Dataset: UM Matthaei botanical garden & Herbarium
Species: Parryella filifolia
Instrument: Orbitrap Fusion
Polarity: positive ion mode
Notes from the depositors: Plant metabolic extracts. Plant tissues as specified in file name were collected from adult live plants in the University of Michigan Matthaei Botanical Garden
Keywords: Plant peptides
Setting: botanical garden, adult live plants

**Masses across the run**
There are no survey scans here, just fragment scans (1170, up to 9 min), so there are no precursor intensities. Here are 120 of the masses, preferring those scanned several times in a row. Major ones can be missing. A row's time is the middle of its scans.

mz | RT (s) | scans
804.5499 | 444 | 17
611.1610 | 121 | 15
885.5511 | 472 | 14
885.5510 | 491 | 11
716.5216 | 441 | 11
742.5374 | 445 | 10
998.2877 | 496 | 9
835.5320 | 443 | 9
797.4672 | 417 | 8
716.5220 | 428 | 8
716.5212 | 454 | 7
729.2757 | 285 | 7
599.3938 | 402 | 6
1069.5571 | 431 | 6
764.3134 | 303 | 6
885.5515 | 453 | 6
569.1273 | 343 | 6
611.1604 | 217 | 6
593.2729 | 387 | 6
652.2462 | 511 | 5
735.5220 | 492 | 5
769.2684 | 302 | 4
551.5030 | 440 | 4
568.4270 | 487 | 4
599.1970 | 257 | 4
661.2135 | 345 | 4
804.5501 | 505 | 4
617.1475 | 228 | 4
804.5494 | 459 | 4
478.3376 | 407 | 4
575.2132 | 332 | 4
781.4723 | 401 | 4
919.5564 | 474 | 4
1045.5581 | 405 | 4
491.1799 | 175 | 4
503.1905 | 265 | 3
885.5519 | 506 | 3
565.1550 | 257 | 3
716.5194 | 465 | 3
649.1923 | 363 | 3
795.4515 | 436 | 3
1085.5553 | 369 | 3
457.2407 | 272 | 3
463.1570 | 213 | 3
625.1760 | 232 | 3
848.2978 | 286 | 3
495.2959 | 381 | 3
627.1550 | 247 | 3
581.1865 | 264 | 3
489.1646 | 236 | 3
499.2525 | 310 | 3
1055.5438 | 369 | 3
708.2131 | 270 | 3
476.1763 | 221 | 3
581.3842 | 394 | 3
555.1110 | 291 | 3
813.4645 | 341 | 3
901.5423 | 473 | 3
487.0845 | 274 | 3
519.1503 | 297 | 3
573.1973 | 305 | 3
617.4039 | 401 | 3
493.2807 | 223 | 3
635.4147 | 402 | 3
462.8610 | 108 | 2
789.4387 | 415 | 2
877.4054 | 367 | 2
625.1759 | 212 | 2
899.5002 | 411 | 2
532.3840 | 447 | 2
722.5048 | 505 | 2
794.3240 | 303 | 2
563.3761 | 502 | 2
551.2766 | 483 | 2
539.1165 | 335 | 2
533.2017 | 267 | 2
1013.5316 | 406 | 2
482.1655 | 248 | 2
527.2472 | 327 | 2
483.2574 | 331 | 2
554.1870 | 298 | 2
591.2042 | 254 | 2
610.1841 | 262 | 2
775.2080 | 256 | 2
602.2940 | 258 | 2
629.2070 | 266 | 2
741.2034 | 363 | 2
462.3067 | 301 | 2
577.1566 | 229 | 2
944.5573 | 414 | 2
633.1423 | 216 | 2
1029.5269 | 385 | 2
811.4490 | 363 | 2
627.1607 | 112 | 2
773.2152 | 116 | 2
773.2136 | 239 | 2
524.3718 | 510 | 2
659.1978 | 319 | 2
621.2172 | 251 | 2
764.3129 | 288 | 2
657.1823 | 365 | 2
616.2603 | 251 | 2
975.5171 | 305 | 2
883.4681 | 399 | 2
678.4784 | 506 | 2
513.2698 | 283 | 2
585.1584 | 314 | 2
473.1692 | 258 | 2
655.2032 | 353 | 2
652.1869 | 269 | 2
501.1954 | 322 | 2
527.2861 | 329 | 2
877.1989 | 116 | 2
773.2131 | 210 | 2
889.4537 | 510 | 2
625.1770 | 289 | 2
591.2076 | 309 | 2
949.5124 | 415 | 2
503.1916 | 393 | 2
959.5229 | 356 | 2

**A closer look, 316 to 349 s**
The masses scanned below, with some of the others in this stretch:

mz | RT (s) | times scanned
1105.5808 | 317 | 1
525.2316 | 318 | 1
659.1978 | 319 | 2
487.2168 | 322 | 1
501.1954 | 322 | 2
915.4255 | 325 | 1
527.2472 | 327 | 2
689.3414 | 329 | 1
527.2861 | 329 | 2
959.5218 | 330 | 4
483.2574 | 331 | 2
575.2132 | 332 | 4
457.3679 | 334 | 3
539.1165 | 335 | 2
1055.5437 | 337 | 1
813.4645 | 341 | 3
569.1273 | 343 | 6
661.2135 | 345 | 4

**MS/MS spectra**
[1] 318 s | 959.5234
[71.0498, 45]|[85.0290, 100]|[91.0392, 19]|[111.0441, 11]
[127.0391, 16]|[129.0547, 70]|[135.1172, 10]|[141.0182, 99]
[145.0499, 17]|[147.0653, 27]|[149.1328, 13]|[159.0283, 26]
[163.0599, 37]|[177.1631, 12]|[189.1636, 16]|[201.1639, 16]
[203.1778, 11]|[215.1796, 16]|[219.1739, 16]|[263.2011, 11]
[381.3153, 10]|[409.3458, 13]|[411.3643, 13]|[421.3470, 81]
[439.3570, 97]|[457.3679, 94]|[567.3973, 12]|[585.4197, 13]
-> Likely formula C48H78O19 ([M+H]+, ion C48H79O19+). (p = 0.96).
Peaks: 585.4197 C29H61O11+; 457.3679 C30H49O3+; 439.3570 C30H47O2+; 421.3470 C30H45O+; 411.3643 C29H47O+; 409.3458 C29H45O+; 381.3153 C27H41O+; 263.2011 C17H27O2+; 219.1739 C15H23O+; 215.1796 C16H23+; 201.1639 C15H21+; 189.1636 C14H21+; 177.1631 C13H21+; 163.0599 C6H11O5+; 159.0283 C6H7O5+; 149.1328 C11H17+; 147.0653 C6H11O4+; 145.0499 C6H9O4+; 141.0182 C6H5O4+; 135.1172 C10H15+; 129.0547 C6H9O3+; 127.0391 C6H7O3+; 111.0441 C6H7O2+; 91.0392 C3H7O3+; 85.0290 C4H5O2+; 71.0498 C4H7O+
Chance of each structure for C48H78O19 [M+H]+: CC1OC(OC2C(OC3C(OC4CCC5(C)C(CCC6(C)C5CC=C5C7CC(C)(CO)CC(O)C7(C)CCC56C)C4(C)CO)OC(C(=O)O)C(O)C3O)OC(CO)C(O)C2O)C(O)C(O)C1O, p=20%; soyasaponin A3, CC1OC(OC2C(OC3C(OC4CCC5(C)C(CCC6(C)C5CC=C5C7CC(C)(C)C(O)C(O)C7(C)CCC56C)C4(C)CO)OC(C(=O)O)C(O)C3O)OC(CO)C(O)C2O)C(O)C(O)C1O, p=10%; not listed, p=70%

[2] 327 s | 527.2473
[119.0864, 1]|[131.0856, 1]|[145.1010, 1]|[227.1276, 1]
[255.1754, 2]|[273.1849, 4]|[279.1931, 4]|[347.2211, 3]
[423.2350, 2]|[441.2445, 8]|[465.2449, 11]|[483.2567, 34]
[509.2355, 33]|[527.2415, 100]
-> Precursor loses H2O to 509.2355, CO2 to 483.2567. Candidate ion formulas, none certain: C24H40NaO11+, score 0.75; C25H36N4NaO7+, score 0.09. If right, neutral C24H40O11, [M+Na]+. Assuming C24H40NaO11+: assigned product ions: 509.2355 C24H38NaO10+, 483.2567 C23H40NaO9+, 465.2449 C23H38NaO8+, 441.2445 C21H38NaO8+, 423.2350 C21H36NaO7+, 279.1931 C15H28NaO3+, 273.1849 C18H25O2+, 255.1754 C18H23O+. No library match.

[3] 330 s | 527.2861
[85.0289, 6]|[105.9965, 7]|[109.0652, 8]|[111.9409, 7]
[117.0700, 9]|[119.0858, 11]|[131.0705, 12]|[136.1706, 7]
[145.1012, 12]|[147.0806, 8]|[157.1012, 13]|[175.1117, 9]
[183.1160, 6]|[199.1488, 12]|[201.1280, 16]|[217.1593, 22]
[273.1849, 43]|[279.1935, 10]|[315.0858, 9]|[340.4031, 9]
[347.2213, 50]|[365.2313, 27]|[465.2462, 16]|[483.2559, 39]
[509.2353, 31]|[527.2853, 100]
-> Composition C27H43O10+; not identified further. This scan alone may not settle the call. (p = 0.91).
Peaks: 527.2853 C27H43O10+ precursor; 365.2313 C21H33O5+; 347.2213 C21H31O4+; 273.1849 C18H25O2+; 217.1593 C15H21O+; 201.1280 C14H17O+; 199.1488 C15H19+; 175.1117 C12H15O+; 157.1012 C12H13+; 147.0806 C10H11O+; 145.1012 C11H13+; 131.0705 C6H11O3+; 119.0858 C9H11+; 117.0700 C9H9+; 109.0652 C7H9O+; 85.0289 C4H5O2+

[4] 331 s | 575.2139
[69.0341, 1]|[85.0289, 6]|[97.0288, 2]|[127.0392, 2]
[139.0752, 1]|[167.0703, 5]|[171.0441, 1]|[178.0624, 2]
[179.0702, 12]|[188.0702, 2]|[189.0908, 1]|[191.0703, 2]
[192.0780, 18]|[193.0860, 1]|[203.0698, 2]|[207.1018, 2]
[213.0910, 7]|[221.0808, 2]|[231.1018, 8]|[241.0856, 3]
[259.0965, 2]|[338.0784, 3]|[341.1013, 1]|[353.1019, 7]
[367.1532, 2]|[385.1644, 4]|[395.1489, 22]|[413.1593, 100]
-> Likely formula C29H34O12 ([M+H]+, ion C29H35O12+). (p = 1.00).
Peaks: 413.1593 C23H25O7+; 395.1489 C23H23O6+; 353.1019 C20H17O6+; 231.1018 C14H15O3+; 213.0910 C14H13O2+; 192.0780 C11H12O3+•; 179.0702 C10H11O3+; 167.0703 C9H11O3+; 85.0289 C4H5O2+

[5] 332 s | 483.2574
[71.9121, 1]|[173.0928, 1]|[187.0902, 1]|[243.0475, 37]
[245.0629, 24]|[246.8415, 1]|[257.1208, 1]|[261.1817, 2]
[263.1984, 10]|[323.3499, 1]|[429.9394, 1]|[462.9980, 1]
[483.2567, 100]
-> Ion formula probably C23H40NaO9+. (p = 0.52).
Peaks: 483.2567 C23H40NaO9+ precursor; 263.1984 C15H28NaO2+; 261.1817 C15H26NaO2+; 245.0629 C8H14NaO7+; 243.0475 C8H12NaO7+

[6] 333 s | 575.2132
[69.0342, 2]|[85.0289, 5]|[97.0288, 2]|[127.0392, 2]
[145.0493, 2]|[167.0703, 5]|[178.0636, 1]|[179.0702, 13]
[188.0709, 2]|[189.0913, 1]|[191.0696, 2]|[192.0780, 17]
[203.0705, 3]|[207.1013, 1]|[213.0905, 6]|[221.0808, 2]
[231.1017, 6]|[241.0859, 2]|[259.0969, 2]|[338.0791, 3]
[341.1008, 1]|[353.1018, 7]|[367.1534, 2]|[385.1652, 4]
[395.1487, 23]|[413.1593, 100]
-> Likely formula C29H34O12 ([M+H]+, ion C29H35O12+). (p = 1.00).
Peaks: 413.1593 C23H25O7+; 395.1487 C23H23O6+; 353.1018 C20H17O6+; 231.1017 C14H15O3+; 213.0905 C14H13O2+; 192.0780 C11H12O3+•; 179.0702 C10H11O3+; 167.0703 C9H11O3+; 85.0289 C4H5O2+

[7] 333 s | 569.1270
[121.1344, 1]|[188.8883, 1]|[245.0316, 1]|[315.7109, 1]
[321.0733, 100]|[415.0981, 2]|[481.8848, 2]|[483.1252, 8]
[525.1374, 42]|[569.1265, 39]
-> Likely 6''-O-Malonylwistin, COc1ccc(-c2coc3cc(OC4OC(COC(=O)CC(=O)O)C(O)C(O)C4O)c(OC)cc3c2=O)cc1 or a close isomer (C26H26O13, [M+Na]+). (p = 0.84).
Peaks: 569.1265 C26H26NaO13+ precursor; 525.1374 C25H26NaO11+ (CO2 lost); 483.1252 C23H24NaO10+ (C3H2O3 lost); 321.0733 C17H14NaO5+
Chance of each structure for C26H26O13 [M+Na]+: 6''-O-Malonylwistin, COc1ccc(-c2coc3cc(OC4OC(COC(=O)CC(=O)O)C(O)C(O)C4O)c(OC)cc3c2=O)cc1, p=17%; not listed, p=83%

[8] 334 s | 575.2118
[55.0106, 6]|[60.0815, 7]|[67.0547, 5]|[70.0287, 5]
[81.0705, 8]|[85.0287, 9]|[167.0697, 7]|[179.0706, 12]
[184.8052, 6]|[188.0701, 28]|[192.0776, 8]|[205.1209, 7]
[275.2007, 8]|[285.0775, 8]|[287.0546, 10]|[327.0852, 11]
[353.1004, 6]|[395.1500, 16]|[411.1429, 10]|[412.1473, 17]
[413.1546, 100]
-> Composition C27H36NaO12+; not identified further. This scan alone may not settle the call.

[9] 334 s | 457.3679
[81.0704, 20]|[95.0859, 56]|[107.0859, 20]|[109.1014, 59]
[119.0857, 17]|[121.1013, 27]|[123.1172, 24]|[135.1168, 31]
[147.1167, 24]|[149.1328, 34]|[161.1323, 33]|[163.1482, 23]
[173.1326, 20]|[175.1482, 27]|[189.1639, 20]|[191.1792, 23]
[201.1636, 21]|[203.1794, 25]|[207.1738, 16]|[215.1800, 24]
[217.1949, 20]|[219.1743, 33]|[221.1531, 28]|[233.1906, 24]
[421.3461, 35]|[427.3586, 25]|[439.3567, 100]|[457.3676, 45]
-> Composition C30H49O3+; not identified further. (p = 1.00).
Peaks: 457.3676 C30H49O3+ precursor; 439.3567 C30H47O2+ (H2O lost); 427.3586 C29H47O2+ (CH2O lost); 421.3461 C30H45O+ (2 H2O lost); 233.1906 C16H25O+; 221.1531 C14H21O2+; 219.1743 C15H23O+; 217.1949 C16H25+; 215.1800 C16H23+; 207.1738 C14H23O+; 203.1794 C15H23+; 201.1636 C15H21+; 191.1792 C14H23+; 189.1639 C14H21+; 175.1482 C13H19+; 173.1326 C13H17+; 163.1482 C12H19+; 161.1323 C12H17+; 149.1328 C11H17+; 147.1167 C11H15+; 135.1168 C10H15+; 123.1172 C9H15+; 121.1013 C9H13+; 119.0857 C9H11+; 109.1014 C8H13+; 107.0859 C8H11+; 95.0859 C7H11+; 81.0704 C6H9+

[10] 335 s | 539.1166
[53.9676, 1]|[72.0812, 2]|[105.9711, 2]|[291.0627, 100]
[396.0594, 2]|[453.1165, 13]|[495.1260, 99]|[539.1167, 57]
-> [M+Na]+ of C25H24O12; a weak lead is 6'-Malonyl Ononin, COc1ccc(-c2coc3cc(OC4OC(COC(=O)CC(=O)O)C(O)C(O)C4O)ccc3c2=O)cc1 or something close to it. (p = 0.64). Class: Isoflavonoids.
Peaks: 539.1167 C25H24NaO12+ precursor; 495.1260 C24H24NaO10+ (CO2 lost); 453.1165 C22H22NaO9+ (C3H2O3 lost); 291.0627 C16H12NaO4+

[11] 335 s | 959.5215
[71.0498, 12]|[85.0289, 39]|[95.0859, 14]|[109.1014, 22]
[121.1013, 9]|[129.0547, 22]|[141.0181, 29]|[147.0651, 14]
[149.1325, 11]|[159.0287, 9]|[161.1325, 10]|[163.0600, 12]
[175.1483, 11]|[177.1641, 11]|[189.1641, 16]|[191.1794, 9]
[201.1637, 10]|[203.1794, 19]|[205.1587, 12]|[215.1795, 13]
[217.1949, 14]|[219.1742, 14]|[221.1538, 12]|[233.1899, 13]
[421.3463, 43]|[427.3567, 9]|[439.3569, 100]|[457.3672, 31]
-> Likely formula C48H78O19 ([M+H]+, ion C48H79O19+). (p = 0.99).
Peaks: 457.3672 C30H49O3+; 439.3569 C30H47O2+; 427.3567 C29H47O2+; 421.3463 C30H45O+; 233.1899 C16H25O+; 221.1538 C14H21O2+; 219.1742 C15H23O+; 217.1949 C16H25+; 215.1795 C16H23+; 205.1587 C14H21O+; 203.1794 C15H23+; 201.1637 C15H21+; 191.1794 C14H23+; 189.1641 C14H21+; 177.1641 C13H21+; 175.1483 C13H19+; 163.0600 C6H11O5+; 161.1325 C12H17+; 159.0287 C6H7O5+; 149.1325 C11H17+; 147.0651 C6H11O4+; 141.0181 C6H5O4+; 129.0547 C6H9O3+; 121.1013 C9H13+; 109.1014 C8H13+; 95.0859 C7H11+; 85.0289 C4H5O2+; 71.0498 C4H7O+
Chance of each structure for C48H78O19 [M+H]+: CC1OC(OC2C(OC3C(OC4CCC5(C)C(CCC6(C)C5CC=C5C7CC(C)(CO)CC(O)C7(C)CCC56C)C4(C)CO)OC(C(=O)O)C(O)C3O)OC(CO)C(O)C2O)C(O)C(O)C1O, p=20%; soyasaponin A3, CC1OC(OC2C(OC3C(OC4CCC5(C)C(CCC6(C)C5CC=C5C7CC(C)(C)C(O)C(O)C7(C)CCC56C)C4(C)CO)OC(C(=O)O)C(O)C3O)OC(CO)C(O)C2O)C(O)C(O)C1O, p=10%; not listed, p=70%

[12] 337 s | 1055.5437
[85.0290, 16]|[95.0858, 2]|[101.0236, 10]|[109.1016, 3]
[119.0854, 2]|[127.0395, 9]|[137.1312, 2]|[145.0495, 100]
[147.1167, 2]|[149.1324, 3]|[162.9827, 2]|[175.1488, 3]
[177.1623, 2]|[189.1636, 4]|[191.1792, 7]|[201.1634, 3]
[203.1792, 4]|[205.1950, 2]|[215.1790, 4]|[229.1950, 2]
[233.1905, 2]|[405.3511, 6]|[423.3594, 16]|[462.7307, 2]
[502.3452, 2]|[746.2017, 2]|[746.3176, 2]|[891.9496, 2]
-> Ion formula probably C53H83O21+. This scan alone may not settle the call. (p = 0.76).
Peaks: 405.3511 C30H45+; 215.1790 C16H23+; 203.1792 C15H23+; 191.1792 C14H23+; 145.0495 C6H9O4+; 127.0395 C6H7O3+; 101.0236 C4H5O3+; 85.0290 C4H5O2+

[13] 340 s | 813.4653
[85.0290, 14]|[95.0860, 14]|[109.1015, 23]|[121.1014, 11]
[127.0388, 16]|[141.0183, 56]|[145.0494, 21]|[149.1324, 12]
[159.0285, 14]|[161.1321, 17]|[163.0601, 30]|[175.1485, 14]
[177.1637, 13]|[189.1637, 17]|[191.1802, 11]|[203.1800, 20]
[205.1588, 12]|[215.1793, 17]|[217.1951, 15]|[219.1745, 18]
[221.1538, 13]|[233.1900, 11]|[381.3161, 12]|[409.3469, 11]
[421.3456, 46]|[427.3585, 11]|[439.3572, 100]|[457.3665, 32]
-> [M+H]+ of C42H68O15; a weak lead is Kudzusaponin SA1, CC1(C)CC2C3=CCC4C5(C)CCC(OC6OC(C(=O)O)C(O)C(O)C6OC6OC(CO)C(O)C(O)C6O)C(C)(CO)C5CCC4(C)C3(C)CCC2(C)C(O)C1O or something close to it. (p = 0.52).
Peaks: 457.3665 C30H49O3+; 439.3572 C30H47O2+; 427.3585 C29H47O2+; 421.3456 C30H45O+; 409.3469 C29H45O+; 381.3161 C27H41O+; 233.1900 C16H25O+; 221.1538 C14H21O2+; 219.1745 C15H23O+; 217.1951 C16H25+; 215.1793 C16H23+; 205.1588 C14H21O+; 203.1800 C15H23+; 191.1802 C14H23+; 189.1637 C14H21+; 177.1637 C13H21+; 175.1485 C13H19+; 163.0601 C6H11O5+; 161.1321 C12H17+; 159.0285 C6H7O5+; 149.1324 C11H17+; 145.0494 C6H9O4+; 141.0183 C6H5O4+; 127.0388 C6H7O3+; 121.1014 C9H13+; 109.1015 C8H13+; 95.0860 C7H11+; 85.0290 C4H5O2+
Chance of each structure for C42H68O15 [M+H]+: Kudzusaponin SA1, CC1(C)CC2C3=CCC4C5(C)CCC(OC6OC(C(=O)O)C(O)C(O)C6OC6OC(CO)C(O)C(O)C6O)C(C)(CO)C5CCC4(C)C3(C)CCC2(C)C(O)C1O, p=16%; not listed, p=84%

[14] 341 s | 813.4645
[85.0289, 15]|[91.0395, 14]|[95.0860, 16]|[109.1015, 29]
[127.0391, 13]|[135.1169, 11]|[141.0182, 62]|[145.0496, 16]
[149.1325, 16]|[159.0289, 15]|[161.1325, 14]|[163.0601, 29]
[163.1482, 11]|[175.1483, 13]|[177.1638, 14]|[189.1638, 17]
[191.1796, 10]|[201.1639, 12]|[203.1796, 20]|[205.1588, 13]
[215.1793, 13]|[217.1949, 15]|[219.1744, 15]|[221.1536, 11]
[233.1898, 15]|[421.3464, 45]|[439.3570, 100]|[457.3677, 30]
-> [M+H]+ of C42H68O15; a weak lead is Kudzusaponin SA1, CC1(C)CC2C3=CCC4C5(C)CCC(OC6OC(C(=O)O)C(O)C(O)C6OC6OC(CO)C(O)C(O)C6O)C(C)(CO)C5CCC4(C)C3(C)CCC2(C)C(O)C1O or something close to it. (p = 0.52).
Peaks: 457.3677 C30H49O3+; 439.3570 C30H47O2+; 421.3464 C30H45O+; 233.1898 C16H25O+; 221.1536 C14H21O2+; 219.1744 C15H23O+; 217.1949 C16H25+; 215.1793 C16H23+; 205.1588 C14H21O+; 203.1796 C15H23+; 201.1639 C15H21+; 191.1796 C14H23+; 189.1638 C14H21+; 177.1638 C13H21+; 175.1483 C13H19+; 163.1482 C12H19+; 163.0601 C6H11O5+; 161.1325 C12H17+; 159.0289 C6H7O5+; 149.1325 C11H17+; 145.0496 C6H9O4+; 141.0182 C6H5O4+; 135.1169 C10H15+; 127.0391 C6H7O3+; 109.1015 C8H13+; 95.0860 C7H11+; 91.0395 C3H7O3+; 85.0289 C4H5O2+
Chance of each structure for C42H68O15 [M+H]+: Kudzusaponin SA1, CC1(C)CC2C3=CCC4C5(C)CCC(OC6OC(C(=O)O)C(O)C(O)C6OC6OC(CO)C(O)C(O)C6O)C(C)(CO)C5CCC4(C)C3(C)CCC2(C)C(O)C1O, p=16%; not listed, p=84%

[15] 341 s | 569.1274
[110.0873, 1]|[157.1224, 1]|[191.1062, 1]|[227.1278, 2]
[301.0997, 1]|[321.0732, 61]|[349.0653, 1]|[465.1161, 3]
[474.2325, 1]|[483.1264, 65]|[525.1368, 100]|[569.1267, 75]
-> Likely 6''-O-Malonylwistin, COc1ccc(-c2coc3cc(OC4OC(COC(=O)CC(=O)O)C(O)C(O)C4O)c(OC)cc3c2=O)cc1 or a close isomer (C26H26O13, [M+Na]+). (p = 0.83).
Peaks: 569.1267 C26H26NaO13+ precursor; 525.1368 C25H26NaO11+ (CO2 lost); 483.1264 C23H24NaO10+ (C3H2O3 lost); 321.0732 C17H14NaO5+
Chance of each structure for C26H26O13 [M+Na]+: 6''-O-Malonylwistin, COc1ccc(-c2coc3cc(OC4OC(COC(=O)CC(=O)O)C(O)C(O)C4O)c(OC)cc3c2=O)cc1, p=17%; not listed, p=83%

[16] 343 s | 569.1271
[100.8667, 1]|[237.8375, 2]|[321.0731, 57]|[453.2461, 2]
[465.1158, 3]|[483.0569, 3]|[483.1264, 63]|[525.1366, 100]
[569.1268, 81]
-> Likely 6''-O-Malonylwistin, COc1ccc(-c2coc3cc(OC4OC(COC(=O)CC(=O)O)C(O)C(O)C4O)c(OC)cc3c2=O)cc1 or a close isomer (C26H26O13, [M+Na]+). (p = 0.83).
Peaks: 569.1268 C26H26NaO13+ precursor; 525.1366 C25H26NaO11+ (CO2 lost); 483.1264 C23H24NaO10+ (C3H2O3 lost); 321.0731 C17H14NaO5+
Chance of each structure for C26H26O13 [M+Na]+: 6''-O-Malonylwistin, COc1ccc(-c2coc3cc(OC4OC(COC(=O)CC(=O)O)C(O)C(O)C4O)c(OC)cc3c2=O)cc1, p=17%; not listed, p=83%

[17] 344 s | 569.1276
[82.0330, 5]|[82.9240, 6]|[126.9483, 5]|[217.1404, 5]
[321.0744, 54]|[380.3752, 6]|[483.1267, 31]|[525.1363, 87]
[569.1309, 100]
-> Likely 6''-O-Malonylwistin, COc1ccc(-c2coc3cc(OC4OC(COC(=O)CC(=O)O)C(O)C(O)C4O)c(OC)cc3c2=O)cc1 or a close isomer (C26H26O13, [M+Na]+). (p = 0.83).
Peaks: 569.1309 C26H26NaO13+ precursor; 525.1363 C25H26NaO11+ (CO2 lost); 483.1267 C23H24NaO10+ (C3H2O3 lost)
Chance of each structure for C26H26O13 [M+Na]+: 6''-O-Malonylwistin, COc1ccc(-c2coc3cc(OC4OC(COC(=O)CC(=O)O)C(O)C(O)C4O)c(OC)cc3c2=O)cc1, p=17%; not listed, p=83%

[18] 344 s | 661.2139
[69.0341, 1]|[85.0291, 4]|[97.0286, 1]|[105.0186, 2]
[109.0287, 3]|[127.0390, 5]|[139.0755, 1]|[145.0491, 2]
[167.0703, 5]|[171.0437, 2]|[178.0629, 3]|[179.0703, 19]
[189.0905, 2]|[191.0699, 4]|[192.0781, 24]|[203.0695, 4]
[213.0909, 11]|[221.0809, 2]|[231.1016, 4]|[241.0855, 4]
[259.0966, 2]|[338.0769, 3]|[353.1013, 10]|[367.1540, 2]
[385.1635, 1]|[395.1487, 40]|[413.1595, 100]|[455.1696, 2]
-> Likely formula C32H36O15 ([M+H]+, ion C32H37O15+). (p = 0.99). Class: Isoflavonoids.
Peaks: 413.1595 C23H25O7+; 395.1487 C23H23O6+; 353.1013 C20H17O6+; 213.0909 C14H13O2+; 192.0781 C11H12O3+•; 179.0703 C10H11O3+; 167.0703 C9H11O3+; 127.0390 C6H7O3+; 85.0291 C4H5O2+

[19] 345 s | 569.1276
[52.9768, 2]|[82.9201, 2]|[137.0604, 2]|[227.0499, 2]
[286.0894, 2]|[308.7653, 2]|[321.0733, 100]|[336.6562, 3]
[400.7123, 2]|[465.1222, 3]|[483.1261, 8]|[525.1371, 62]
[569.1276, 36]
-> Likely 6''-O-Malonylwistin, COc1ccc(-c2coc3cc(OC4OC(COC(=O)CC(=O)O)C(O)C(O)C4O)c(OC)cc3c2=O)cc1 or a close isomer (C26H26O13, [M+Na]+). (p = 0.84).
Peaks: 569.1276 C26H26NaO13+ precursor; 525.1371 C25H26NaO11+ (CO2 lost); 483.1261 C23H24NaO10+ (C3H2O3 lost); 321.0733 C17H14NaO5+
Chance of each structure for C26H26O13 [M+Na]+: 6''-O-Malonylwistin, COc1ccc(-c2coc3cc(OC4OC(COC(=O)CC(=O)O)C(O)C(O)C4O)c(OC)cc3c2=O)cc1, p=17%; not listed, p=83%

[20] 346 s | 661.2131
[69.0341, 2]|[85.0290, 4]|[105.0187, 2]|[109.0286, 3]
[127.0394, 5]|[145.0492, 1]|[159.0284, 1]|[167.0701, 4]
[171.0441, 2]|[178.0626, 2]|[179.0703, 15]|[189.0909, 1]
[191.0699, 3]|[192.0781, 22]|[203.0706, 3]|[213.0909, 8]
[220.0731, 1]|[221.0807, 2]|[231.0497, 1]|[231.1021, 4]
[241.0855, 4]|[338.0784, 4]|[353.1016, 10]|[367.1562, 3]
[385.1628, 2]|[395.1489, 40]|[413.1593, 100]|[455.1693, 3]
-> Likely formula C32H36O15 ([M+H]+, ion C32H37O15+). (p = 0.99). Class: Isoflavonoids.
Peaks: 413.1593 C23H25O7+; 395.1489 C23H23O6+; 353.1016 C20H17O6+; 231.1021 C14H15O3+; 213.0909 C14H13O2+; 192.0781 C11H12O3+•; 179.0703 C10H11O3+; 127.0394 C6H7O3+

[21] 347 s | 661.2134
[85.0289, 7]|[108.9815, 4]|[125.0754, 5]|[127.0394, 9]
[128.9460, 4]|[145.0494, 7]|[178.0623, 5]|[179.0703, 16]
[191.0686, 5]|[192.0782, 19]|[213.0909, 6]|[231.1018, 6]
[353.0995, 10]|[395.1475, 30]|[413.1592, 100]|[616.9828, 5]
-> Likely formula C32H36O15 ([M+H]+, ion C32H37O15+). (p = 0.98). Class: Isoflavonoids.
Peaks: 413.1592 C23H25O7+; 395.1475 C23H23O6+; 231.1018 C14H15O3+; 213.0909 C14H13O2+; 192.0782 C11H12O3+•; 179.0703 C10H11O3+; 145.0494 C6H9O4+; 127.0394 C6H7O3+; 85.0289 C4H5O2+

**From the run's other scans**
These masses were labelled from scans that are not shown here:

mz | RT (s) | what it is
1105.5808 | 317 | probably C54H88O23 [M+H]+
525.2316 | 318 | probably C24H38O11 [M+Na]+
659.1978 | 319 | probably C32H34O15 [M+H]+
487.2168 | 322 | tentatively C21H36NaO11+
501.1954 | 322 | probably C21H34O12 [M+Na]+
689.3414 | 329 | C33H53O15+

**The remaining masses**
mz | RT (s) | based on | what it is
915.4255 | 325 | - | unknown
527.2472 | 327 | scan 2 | unknown
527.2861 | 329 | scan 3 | probably C27H43O10+
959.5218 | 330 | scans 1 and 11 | probably C48H78O19 [M+H]+
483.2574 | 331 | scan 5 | tentatively C23H40NaO9+
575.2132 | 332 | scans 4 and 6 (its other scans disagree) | probably C29H34O12 [M+H]+
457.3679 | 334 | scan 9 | C30H49O3+
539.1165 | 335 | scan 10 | tentatively 6'-Malonyl Ononin or an isomer, C25H24O12 [M+Na]+
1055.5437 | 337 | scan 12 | tentatively C53H83O21+
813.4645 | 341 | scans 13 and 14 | tentatively Kudzusaponin SA1 or an isomer, C42H68O15 [M+H]+
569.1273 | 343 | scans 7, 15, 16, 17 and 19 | likely 6''-O-Malonylwistin or an isomer, C26H26O13 [M+Na]+
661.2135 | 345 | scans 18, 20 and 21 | probably C32H36O15 [M+H]+